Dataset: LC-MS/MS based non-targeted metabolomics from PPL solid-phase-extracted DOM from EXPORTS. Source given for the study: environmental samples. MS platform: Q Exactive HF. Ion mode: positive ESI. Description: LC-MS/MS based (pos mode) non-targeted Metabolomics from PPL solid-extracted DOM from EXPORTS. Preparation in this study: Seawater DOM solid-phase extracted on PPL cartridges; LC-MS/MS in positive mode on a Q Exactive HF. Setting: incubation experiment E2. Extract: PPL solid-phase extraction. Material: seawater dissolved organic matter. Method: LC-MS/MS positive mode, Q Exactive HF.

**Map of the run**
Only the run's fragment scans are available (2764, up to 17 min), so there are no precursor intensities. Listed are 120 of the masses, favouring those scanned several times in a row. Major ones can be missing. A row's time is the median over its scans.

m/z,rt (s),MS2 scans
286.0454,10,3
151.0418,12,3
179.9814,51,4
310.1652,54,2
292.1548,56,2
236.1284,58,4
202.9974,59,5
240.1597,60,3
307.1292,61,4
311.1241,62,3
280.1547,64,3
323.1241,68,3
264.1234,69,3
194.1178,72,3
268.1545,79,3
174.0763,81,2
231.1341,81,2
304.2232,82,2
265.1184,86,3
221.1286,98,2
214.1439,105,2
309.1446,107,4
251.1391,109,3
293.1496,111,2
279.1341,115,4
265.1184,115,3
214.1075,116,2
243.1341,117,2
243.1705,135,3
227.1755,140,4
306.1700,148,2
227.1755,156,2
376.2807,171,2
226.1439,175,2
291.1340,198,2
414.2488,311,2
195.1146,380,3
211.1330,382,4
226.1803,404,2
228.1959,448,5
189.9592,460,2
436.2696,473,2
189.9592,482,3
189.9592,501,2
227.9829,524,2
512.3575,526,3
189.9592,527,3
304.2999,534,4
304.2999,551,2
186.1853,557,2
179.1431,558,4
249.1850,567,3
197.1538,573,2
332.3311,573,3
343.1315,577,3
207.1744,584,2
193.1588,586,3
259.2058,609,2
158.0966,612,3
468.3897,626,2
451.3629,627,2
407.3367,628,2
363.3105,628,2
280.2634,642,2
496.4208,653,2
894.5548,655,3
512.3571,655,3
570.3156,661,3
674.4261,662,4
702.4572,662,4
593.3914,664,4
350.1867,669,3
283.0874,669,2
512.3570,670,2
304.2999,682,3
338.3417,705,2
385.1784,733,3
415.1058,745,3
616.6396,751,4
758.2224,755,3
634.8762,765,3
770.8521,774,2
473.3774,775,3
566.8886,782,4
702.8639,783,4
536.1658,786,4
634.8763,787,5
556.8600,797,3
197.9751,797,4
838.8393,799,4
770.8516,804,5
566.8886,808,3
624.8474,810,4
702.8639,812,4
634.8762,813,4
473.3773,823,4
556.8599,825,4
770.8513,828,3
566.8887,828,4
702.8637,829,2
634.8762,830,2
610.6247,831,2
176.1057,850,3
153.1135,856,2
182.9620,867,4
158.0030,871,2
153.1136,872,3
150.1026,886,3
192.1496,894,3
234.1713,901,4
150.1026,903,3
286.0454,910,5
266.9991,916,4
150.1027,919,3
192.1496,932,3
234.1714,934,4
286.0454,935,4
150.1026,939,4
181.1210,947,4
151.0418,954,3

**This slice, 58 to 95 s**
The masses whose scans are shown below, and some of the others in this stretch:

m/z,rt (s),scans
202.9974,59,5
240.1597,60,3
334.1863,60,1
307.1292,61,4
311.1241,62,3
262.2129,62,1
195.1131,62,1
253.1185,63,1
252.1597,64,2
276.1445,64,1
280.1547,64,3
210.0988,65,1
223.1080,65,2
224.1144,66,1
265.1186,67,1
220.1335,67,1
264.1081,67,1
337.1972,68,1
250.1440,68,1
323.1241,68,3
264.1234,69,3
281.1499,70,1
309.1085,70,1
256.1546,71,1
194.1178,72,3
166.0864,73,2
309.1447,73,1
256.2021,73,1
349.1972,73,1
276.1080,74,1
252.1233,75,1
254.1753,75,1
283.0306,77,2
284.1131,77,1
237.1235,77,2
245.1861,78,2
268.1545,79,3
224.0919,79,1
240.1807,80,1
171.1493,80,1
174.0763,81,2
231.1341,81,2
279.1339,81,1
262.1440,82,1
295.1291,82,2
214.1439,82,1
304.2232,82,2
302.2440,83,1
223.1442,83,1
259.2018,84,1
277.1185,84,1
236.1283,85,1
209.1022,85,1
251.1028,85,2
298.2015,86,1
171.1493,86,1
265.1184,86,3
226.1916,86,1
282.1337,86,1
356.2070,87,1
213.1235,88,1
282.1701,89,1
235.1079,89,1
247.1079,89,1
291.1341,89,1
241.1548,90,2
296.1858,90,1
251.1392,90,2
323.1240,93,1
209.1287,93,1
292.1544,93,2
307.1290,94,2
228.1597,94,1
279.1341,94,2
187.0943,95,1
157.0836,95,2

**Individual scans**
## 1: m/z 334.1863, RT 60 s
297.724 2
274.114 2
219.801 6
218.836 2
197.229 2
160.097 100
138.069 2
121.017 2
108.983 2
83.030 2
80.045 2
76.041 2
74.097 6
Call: Ion formula probably C15H28NO7+. Another ion of the same compound would help confirm this.
Peak formulas, by exact mass:
74.097 = C4H12N+
160.097 = C7H14NO3+

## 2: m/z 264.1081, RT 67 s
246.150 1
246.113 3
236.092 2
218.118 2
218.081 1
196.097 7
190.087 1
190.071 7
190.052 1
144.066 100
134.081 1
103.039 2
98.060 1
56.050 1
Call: Likely formula C10H17NO7 ([M+H]+, ion C10H18NO7+).
Peak formulas, by exact mass:
144.066 = C6H10NO3+
190.071 = C7H12NO5+
Structure candidates for C10H17NO7 [M+H]+, most likely first:
CC(O)C(NC(CCCC(=O)O)C(=O)O)C(=O)O 10%
2-acetamido-5-(2,3-dihydroxypropoxy)-5-oxopentanoic acid, CC(=O)NC(CCC(=O)OCC(O)CO)C(=O)O 8%
not listed 82%

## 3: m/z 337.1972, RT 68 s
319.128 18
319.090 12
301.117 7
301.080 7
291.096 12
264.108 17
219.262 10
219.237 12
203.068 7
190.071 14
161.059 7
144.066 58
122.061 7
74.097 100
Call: Fragments with one fitting formula: 144.066 C6H10NO3+, 122.061 C7H8NO+, 74.097 C4H12N+. Ranked ion formulas (unconfirmed): C14H29N2O7+ 0.35. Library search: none.

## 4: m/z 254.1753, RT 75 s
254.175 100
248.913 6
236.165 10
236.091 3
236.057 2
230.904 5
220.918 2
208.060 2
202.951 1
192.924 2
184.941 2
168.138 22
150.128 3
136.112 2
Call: Ion formula C14H24NO3+; adduct and structure open. Another ion of the same compound would help confirm this.
Peak formulas, by exact mass:
136.112 = C9H14N+
150.128 = C10H16N+
168.138 = C10H18NO+
236.165 = C14H22NO2+
254.175 = C14H24NO3+ (precursor)

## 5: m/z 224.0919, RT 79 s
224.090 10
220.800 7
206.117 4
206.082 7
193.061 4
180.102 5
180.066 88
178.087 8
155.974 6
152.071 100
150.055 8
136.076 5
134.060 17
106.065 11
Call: Ion formula C11H14NO4+; adduct and structure open.
Peak formulas, by exact mass:
106.065 = C7H8N+
134.060 = C8H8NO+
136.076 = C8H10NO+
150.055 = C8H8NO2+
152.071 = C8H10NO2+
178.087 = C10H12NO2+
180.066 = C9H10NO3+
180.102 = C10H14NO2+
206.082 = C11H12NO3+
224.090 = C11H14NO4+ (precursor)

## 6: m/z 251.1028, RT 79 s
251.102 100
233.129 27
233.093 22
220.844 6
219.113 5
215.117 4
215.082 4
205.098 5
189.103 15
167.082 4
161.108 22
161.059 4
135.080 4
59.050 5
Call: Ion formula C12H15N2O4+; adduct and structure open.
Peak formulas, by exact mass:
59.050 = C3H7O+
135.080 = C9H11O+
161.108 = C10H13N2+
167.082 = C8H11N2O2+
189.103 = C11H13N2O+
205.098 = C11H13N2O2+
215.082 = C12H11N2O2+
233.093 = C12H13N2O3+
251.102 = C12H15N2O4+ (precursor)

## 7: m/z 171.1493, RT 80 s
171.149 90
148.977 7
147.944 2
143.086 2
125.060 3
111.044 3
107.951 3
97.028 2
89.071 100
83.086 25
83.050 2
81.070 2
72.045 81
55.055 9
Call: Likely formula C9H18N2O ([M+H]+, ion C9H19N2O+).
Peak formulas, by exact mass:
55.055 = C4H7+
72.045 = C3H6NO+
83.086 = C6H11+
89.071 = C3H9N2O+
171.149 = C9H19N2O+ (precursor)
Structure candidates for C9H18N2O [M+H]+, most likely first:
3-Cyclohexyl-1,1-dimethylurea, CN(C)C(=O)NC1CCCCC1 14%
not listed 86%

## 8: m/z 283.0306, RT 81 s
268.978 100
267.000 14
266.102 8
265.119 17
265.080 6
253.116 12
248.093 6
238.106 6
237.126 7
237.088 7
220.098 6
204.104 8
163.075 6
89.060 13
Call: Formula: undetermined. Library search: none.

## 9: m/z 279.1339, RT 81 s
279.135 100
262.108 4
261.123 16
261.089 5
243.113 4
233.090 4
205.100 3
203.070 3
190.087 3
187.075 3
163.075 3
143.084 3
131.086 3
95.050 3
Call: Ion formula probably C14H19N2O4+. This scan alone may not settle the call.

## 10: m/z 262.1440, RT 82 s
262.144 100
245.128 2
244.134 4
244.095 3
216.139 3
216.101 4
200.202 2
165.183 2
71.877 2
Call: Ion formula C15H20NO3+; adduct and structure open. This scan alone may not settle the call.

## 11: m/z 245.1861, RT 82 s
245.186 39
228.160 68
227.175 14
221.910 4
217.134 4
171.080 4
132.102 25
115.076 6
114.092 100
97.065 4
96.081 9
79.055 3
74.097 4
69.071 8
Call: Likely N-(6-aminohexanoyl)-6-aminohexanoic acid, NCCCCCC(=O)NCCCCCC(=O)O (C12H24N2O3, [M+H]+). Class: Fatty Acyls.
Peak formulas, by exact mass:
69.071 = C5H9+
74.097 = C4H12N+
96.081 = C6H10N+
97.065 = C6H9O+
114.092 = C6H12NO+
115.076 = C6H11O2+
132.102 = C6H14NO2+
227.175 = C12H23N2O2+
228.160 = C12H22NO3+
245.186 = C12H25N2O3+ (precursor)
Structure candidates for C12H24N2O3 [M+H]+, most likely first:
N-(6-aminohexanoyl)-6-aminohexanoic acid, NCCCCCC(=O)NCCCCCC(=O)O 73%
not listed 27%

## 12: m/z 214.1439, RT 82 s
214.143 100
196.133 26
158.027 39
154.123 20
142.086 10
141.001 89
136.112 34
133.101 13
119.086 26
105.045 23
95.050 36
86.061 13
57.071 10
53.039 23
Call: Likely formula C11H19NO3 ([M+H]+, ion C11H20NO3+).
Peak formulas, by exact mass:
53.039 = C4H5+
57.071 = C4H9+
86.061 = C4H8NO+
95.050 = C6H7O+
119.086 = C9H11+
133.101 = C10H13+
136.112 = C9H14N+
142.086 = C7H12NO2+
154.123 = C9H16NO+
196.133 = C11H18NO2+
214.143 = C11H20NO3+ (precursor)

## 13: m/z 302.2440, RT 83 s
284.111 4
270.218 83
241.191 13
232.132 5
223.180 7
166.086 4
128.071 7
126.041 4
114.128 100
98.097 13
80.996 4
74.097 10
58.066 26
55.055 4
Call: Precursor loses CH4O to 270.218. Ranked ion formulas (unconfirmed): C15H32N3O3+ 0.83. If right, neutral C15H31N3O3, [M+H]+. Under C15H32N3O3+: assigned ions: 270.218 C14H28N3O2+, 241.191 C13H25N2O2+, 223.180 C13H23N2O+, 166.086 C9H12NO2+, 128.071 C6H10NO2+, 114.128 C7H16N+, 98.097 C6H12N+, 74.097 C4H12N+, 58.066 C3H8N+, 55.055 C4H7+. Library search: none.

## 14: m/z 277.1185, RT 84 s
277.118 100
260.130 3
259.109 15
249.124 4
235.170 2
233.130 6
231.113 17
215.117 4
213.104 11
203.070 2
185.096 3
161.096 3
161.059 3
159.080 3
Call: Ion formula probably C14H17N2O4+.
Peak formulas, by exact mass:
159.080 = C11H11O+
161.059 = C10H9O2+
161.096 = C11H13O+
185.096 = C13H13O+
203.070 = C12H11O3+
213.104 = C13H13N2O+
231.113 = C13H15N2O2+
233.130 = C13H17N2O2+
249.124 = C13H17N2O3+
259.109 = C14H15N2O3+
277.118 = C14H17N2O4+ (precursor)

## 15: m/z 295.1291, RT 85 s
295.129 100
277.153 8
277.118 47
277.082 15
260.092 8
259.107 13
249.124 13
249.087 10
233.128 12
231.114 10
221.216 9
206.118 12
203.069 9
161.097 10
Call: Likely formula C14H18N2O5 ([M+H]+, ion C14H19N2O5+).
Peak formulas, by exact mass:
161.097 = C11H13O+
206.118 = C12H16NO2+
231.114 = C13H15N2O2+
249.087 = C12H13N2O4+
249.124 = C13H17N2O3+
260.092 = C14H14NO4+
277.118 = C14H17N2O4+
295.129 = C14H19N2O5+ (precursor)

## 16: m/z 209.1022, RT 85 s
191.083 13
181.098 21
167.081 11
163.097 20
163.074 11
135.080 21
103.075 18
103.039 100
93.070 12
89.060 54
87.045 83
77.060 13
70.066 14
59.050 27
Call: Precursor loses CH2O2 to 163.097, C5H8O4 to 77.060. Fragments with one fitting formula: 167.081 C8H11N2O2+, 163.097 C7H15O4+, 103.075 C5H11O2+, 103.039 C4H7O3+, 89.060 C4H9O2+, 87.045 C4H7O2+, 77.060 C3H9O2+, 70.066 C4H8N+, 59.050 C3H7O+. Often a marker: 89.060 (polyethylene glycol unit); isomers are possible. Formula: undetermined. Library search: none.

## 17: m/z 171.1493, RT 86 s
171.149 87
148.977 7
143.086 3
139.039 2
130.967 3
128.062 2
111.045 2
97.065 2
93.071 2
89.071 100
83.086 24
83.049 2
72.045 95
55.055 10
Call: Likely formula C9H18N2O ([M+H]+, ion C9H19N2O+).
Peak formulas, by exact mass:
55.055 = C4H7+
72.045 = C3H6NO+
83.086 = C6H11+
89.071 = C3H9N2O+
171.149 = C9H19N2O+ (precursor)
Structure candidates for C9H18N2O [M+H]+, most likely first:
3-Cyclohexyl-1,1-dimethylurea, CN(C)C(=O)NC1CCCCC1 14%
not listed 86%

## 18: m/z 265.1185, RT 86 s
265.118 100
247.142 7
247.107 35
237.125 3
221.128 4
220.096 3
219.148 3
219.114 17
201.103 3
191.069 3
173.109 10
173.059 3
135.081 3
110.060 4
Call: Ion formula C13H17N2O4+; adduct and structure open.

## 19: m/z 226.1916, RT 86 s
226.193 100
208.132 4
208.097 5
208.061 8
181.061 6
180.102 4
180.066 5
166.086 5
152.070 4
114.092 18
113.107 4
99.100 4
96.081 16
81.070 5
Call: Ion formula C12H24N3O+; adduct and structure open. This scan alone may not settle the call.

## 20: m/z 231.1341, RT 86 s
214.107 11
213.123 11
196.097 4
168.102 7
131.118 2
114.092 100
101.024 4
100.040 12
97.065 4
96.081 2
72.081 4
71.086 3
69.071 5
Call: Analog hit: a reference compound | NCCCCNC(=O)CCC(=O)O | [M+H]+ | delta +42.0106 | +C2H2O. So [M+H]+ of C10H18N2O4. The link is tentative.
Peak formulas, by exact mass:
72.081 = C4H10N+
97.065 = C6H9O+
100.040 = C4H6NO2+
101.024 = C4H5O3+
114.092 = C6H12NO+
168.102 = C9H14NO2+
196.097 = C10H14NO3+
214.107 = C10H16NO4+

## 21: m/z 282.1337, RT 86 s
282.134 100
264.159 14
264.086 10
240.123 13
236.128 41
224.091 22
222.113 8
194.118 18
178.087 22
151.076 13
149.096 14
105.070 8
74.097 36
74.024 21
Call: Likely formula C14H19NO5 ([M+H]+, ion C14H20NO5+). Class: Carboxylic acids and derivatives.
Peak formulas, by exact mass:
74.024 = C2H4NO2+
74.097 = C4H12N+
105.070 = C8H9+
149.096 = C10H13O+
151.076 = C9H11O2+
178.087 = C10H12NO2+
194.118 = C11H16NO2+
222.113 = C12H16NO3+
236.128 = C13H18NO3+
240.123 = C12H18NO4+
282.134 = C14H20NO5+ (precursor)
Structure candidates for C14H19NO5 [M+H]+, most likely first:
CC(=O)CC(C)NC(Cc1ccc(O)c(O)c1)C(=O)O 14%
not listed 86%

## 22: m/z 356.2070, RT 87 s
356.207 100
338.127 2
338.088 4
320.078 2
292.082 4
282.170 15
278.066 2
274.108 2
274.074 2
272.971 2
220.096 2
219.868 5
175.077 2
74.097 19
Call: Ion formula probably C18H30NO6+.
Peak formulas, by exact mass:
74.097 = C4H12N+
175.077 = C11H11O2+
282.170 = C15H24NO4+
356.207 = C18H30NO6+ (precursor)

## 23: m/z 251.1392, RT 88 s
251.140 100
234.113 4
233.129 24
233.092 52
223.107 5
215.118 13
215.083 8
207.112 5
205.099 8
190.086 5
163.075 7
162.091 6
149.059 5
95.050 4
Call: Ion formula C13H19N2O3+; adduct and structure open.

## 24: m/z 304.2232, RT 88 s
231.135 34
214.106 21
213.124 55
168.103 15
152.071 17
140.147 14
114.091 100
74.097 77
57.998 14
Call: Fragments with one fitting formula: 114.091 C6H12NO+. Formula: undetermined. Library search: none.

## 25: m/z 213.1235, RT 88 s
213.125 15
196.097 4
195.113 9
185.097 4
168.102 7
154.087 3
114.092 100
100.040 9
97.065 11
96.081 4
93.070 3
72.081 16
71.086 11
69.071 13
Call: Ion formula C10H17N2O3+; adduct and structure open.
Peak formulas, by exact mass:
69.071 = C5H9+
71.086 = C5H11+
72.081 = C4H10N+
97.065 = C6H9O+
100.040 = C4H6NO2+
114.092 = C6H12NO+
168.102 = C9H14NO2+
195.113 = C10H15N2O2+
213.125 = C10H17N2O3+ (precursor)

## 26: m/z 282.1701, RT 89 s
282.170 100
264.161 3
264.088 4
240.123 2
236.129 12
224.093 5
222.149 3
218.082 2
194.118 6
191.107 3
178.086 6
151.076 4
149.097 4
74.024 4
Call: Likely formula C15H23NO4 ([M+H]+, ion C15H24NO4+).
Peak formulas, by exact mass:
74.024 = C2H4NO2+
149.097 = C10H13O+
151.076 = C9H11O2+
178.086 = C10H12NO2+
191.107 = C12H15O2+
194.118 = C11H16NO2+
222.149 = C13H20NO2+
224.093 = C11H14NO4+
236.129 = C13H18NO3+
240.123 = C12H18NO4+
264.161 = C15H22NO3+
282.170 = C15H24NO4+ (precursor)

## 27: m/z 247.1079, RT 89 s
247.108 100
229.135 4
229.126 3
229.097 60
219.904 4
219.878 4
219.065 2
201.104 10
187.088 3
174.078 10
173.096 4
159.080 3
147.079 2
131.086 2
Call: Likely formula C13H14N2O3 ([M+H]+, ion C13H15N2O3+).
Peak formulas, by exact mass:
159.080 = C11H11O+
173.096 = C12H13O+
174.078 = C10H10N2O+•
187.088 = C11H11N2O+
229.097 = C13H13N2O2+
247.108 = C13H15N2O3+ (precursor)

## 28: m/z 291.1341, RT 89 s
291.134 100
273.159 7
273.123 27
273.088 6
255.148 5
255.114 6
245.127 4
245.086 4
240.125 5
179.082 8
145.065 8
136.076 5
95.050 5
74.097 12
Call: Ion formula C15H19N2O4+; adduct and structure open.

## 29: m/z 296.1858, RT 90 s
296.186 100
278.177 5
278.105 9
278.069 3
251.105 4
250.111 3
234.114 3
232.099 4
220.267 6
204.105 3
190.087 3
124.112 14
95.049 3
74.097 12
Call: Ion formula C16H26NO4+; adduct and structure open.

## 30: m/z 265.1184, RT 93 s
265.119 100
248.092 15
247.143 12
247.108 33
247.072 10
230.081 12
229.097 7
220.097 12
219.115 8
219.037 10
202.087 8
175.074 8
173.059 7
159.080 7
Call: Likely formula C13H16N2O4 ([M+H]+, ion C13H17N2O4+).
Peak formulas, by exact mass:
159.080 = C11H11O+
173.059 = C11H9O2+
202.087 = C12H12NO2+
220.097 = C12H14NO3+
229.097 = C13H13N2O2+
230.081 = C13H12NO3+
247.108 = C13H15N2O3+
248.092 = C13H14NO4+
265.119 = C13H17N2O4+ (precursor)
Structure candidates for C13H16N2O4 [M+H]+, most likely first:
COc1ccc(C2=NNC(=O)CC2CO)cc1OC 22%
not listed 78%

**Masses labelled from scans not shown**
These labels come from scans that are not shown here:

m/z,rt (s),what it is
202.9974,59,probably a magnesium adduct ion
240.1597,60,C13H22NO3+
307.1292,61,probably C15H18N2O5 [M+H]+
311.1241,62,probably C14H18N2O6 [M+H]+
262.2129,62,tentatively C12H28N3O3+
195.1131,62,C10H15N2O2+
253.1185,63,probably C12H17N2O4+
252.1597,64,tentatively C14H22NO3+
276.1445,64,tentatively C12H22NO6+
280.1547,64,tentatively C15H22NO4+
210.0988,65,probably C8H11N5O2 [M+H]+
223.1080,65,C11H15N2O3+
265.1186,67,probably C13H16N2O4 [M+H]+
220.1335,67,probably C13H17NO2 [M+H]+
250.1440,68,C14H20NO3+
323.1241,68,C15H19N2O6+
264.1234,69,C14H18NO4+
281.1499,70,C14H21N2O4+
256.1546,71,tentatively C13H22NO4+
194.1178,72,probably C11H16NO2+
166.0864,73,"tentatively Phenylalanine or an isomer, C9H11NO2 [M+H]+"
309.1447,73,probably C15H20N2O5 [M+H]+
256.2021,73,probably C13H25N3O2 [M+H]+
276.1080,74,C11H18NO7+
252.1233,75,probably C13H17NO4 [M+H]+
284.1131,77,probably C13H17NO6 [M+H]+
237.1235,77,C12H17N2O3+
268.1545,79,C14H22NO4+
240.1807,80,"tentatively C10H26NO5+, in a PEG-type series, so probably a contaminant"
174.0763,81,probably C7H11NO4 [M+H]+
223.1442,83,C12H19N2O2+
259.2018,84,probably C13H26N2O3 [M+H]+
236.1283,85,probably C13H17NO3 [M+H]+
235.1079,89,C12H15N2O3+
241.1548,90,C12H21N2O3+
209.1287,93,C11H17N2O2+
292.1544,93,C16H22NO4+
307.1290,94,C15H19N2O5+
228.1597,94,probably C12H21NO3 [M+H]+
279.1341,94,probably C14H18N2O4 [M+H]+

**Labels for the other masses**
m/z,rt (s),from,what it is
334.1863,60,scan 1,tentatively C15H28NO7+
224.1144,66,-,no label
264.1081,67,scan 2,probably C10H17NO7 [M+H]+
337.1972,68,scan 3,no label
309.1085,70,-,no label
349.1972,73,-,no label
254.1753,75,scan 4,probably C14H24NO3+
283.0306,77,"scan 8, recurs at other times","no label (perhaps background, or a peak's tail)"
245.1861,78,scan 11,"likely N-(6-aminohexanoyl)-6-aminohexanoic acid, C12H24N2O3 [M+H]+, usually a lab contaminant"
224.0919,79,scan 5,C11H14NO4+
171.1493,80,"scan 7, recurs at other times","probably C9H18N2O [M+H]+ (perhaps background, or a peak's tail)"
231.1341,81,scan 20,probably C10H18N2O4 [M+H]+
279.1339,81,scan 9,tentatively C14H19N2O4+
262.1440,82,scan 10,probably C15H20NO3+
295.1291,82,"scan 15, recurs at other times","probably C14H18N2O5 [M+H]+ (perhaps background, or a peak's tail)"
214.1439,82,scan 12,probably C11H19NO3 [M+H]+
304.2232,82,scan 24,no label
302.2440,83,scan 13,no label
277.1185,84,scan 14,tentatively C14H17N2O4+
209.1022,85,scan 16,no label
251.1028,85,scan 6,C12H15N2O4+
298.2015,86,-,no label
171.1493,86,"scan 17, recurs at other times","probably C9H18N2O [M+H]+ (perhaps background, or a peak's tail)"
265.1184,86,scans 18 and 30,probably C13H16N2O4 [M+H]+
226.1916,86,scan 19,probably C12H24N3O+
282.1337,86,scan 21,probably C14H19NO5 [M+H]+
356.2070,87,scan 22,tentatively C18H30NO6+
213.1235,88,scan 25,C10H17N2O3+
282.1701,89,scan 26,probably C15H23NO4 [M+H]+
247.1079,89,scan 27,probably C13H14N2O3 [M+H]+
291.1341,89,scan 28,probably C15H19N2O4+
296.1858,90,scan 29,probably C16H26NO4+
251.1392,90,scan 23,probably C13H19N2O3+
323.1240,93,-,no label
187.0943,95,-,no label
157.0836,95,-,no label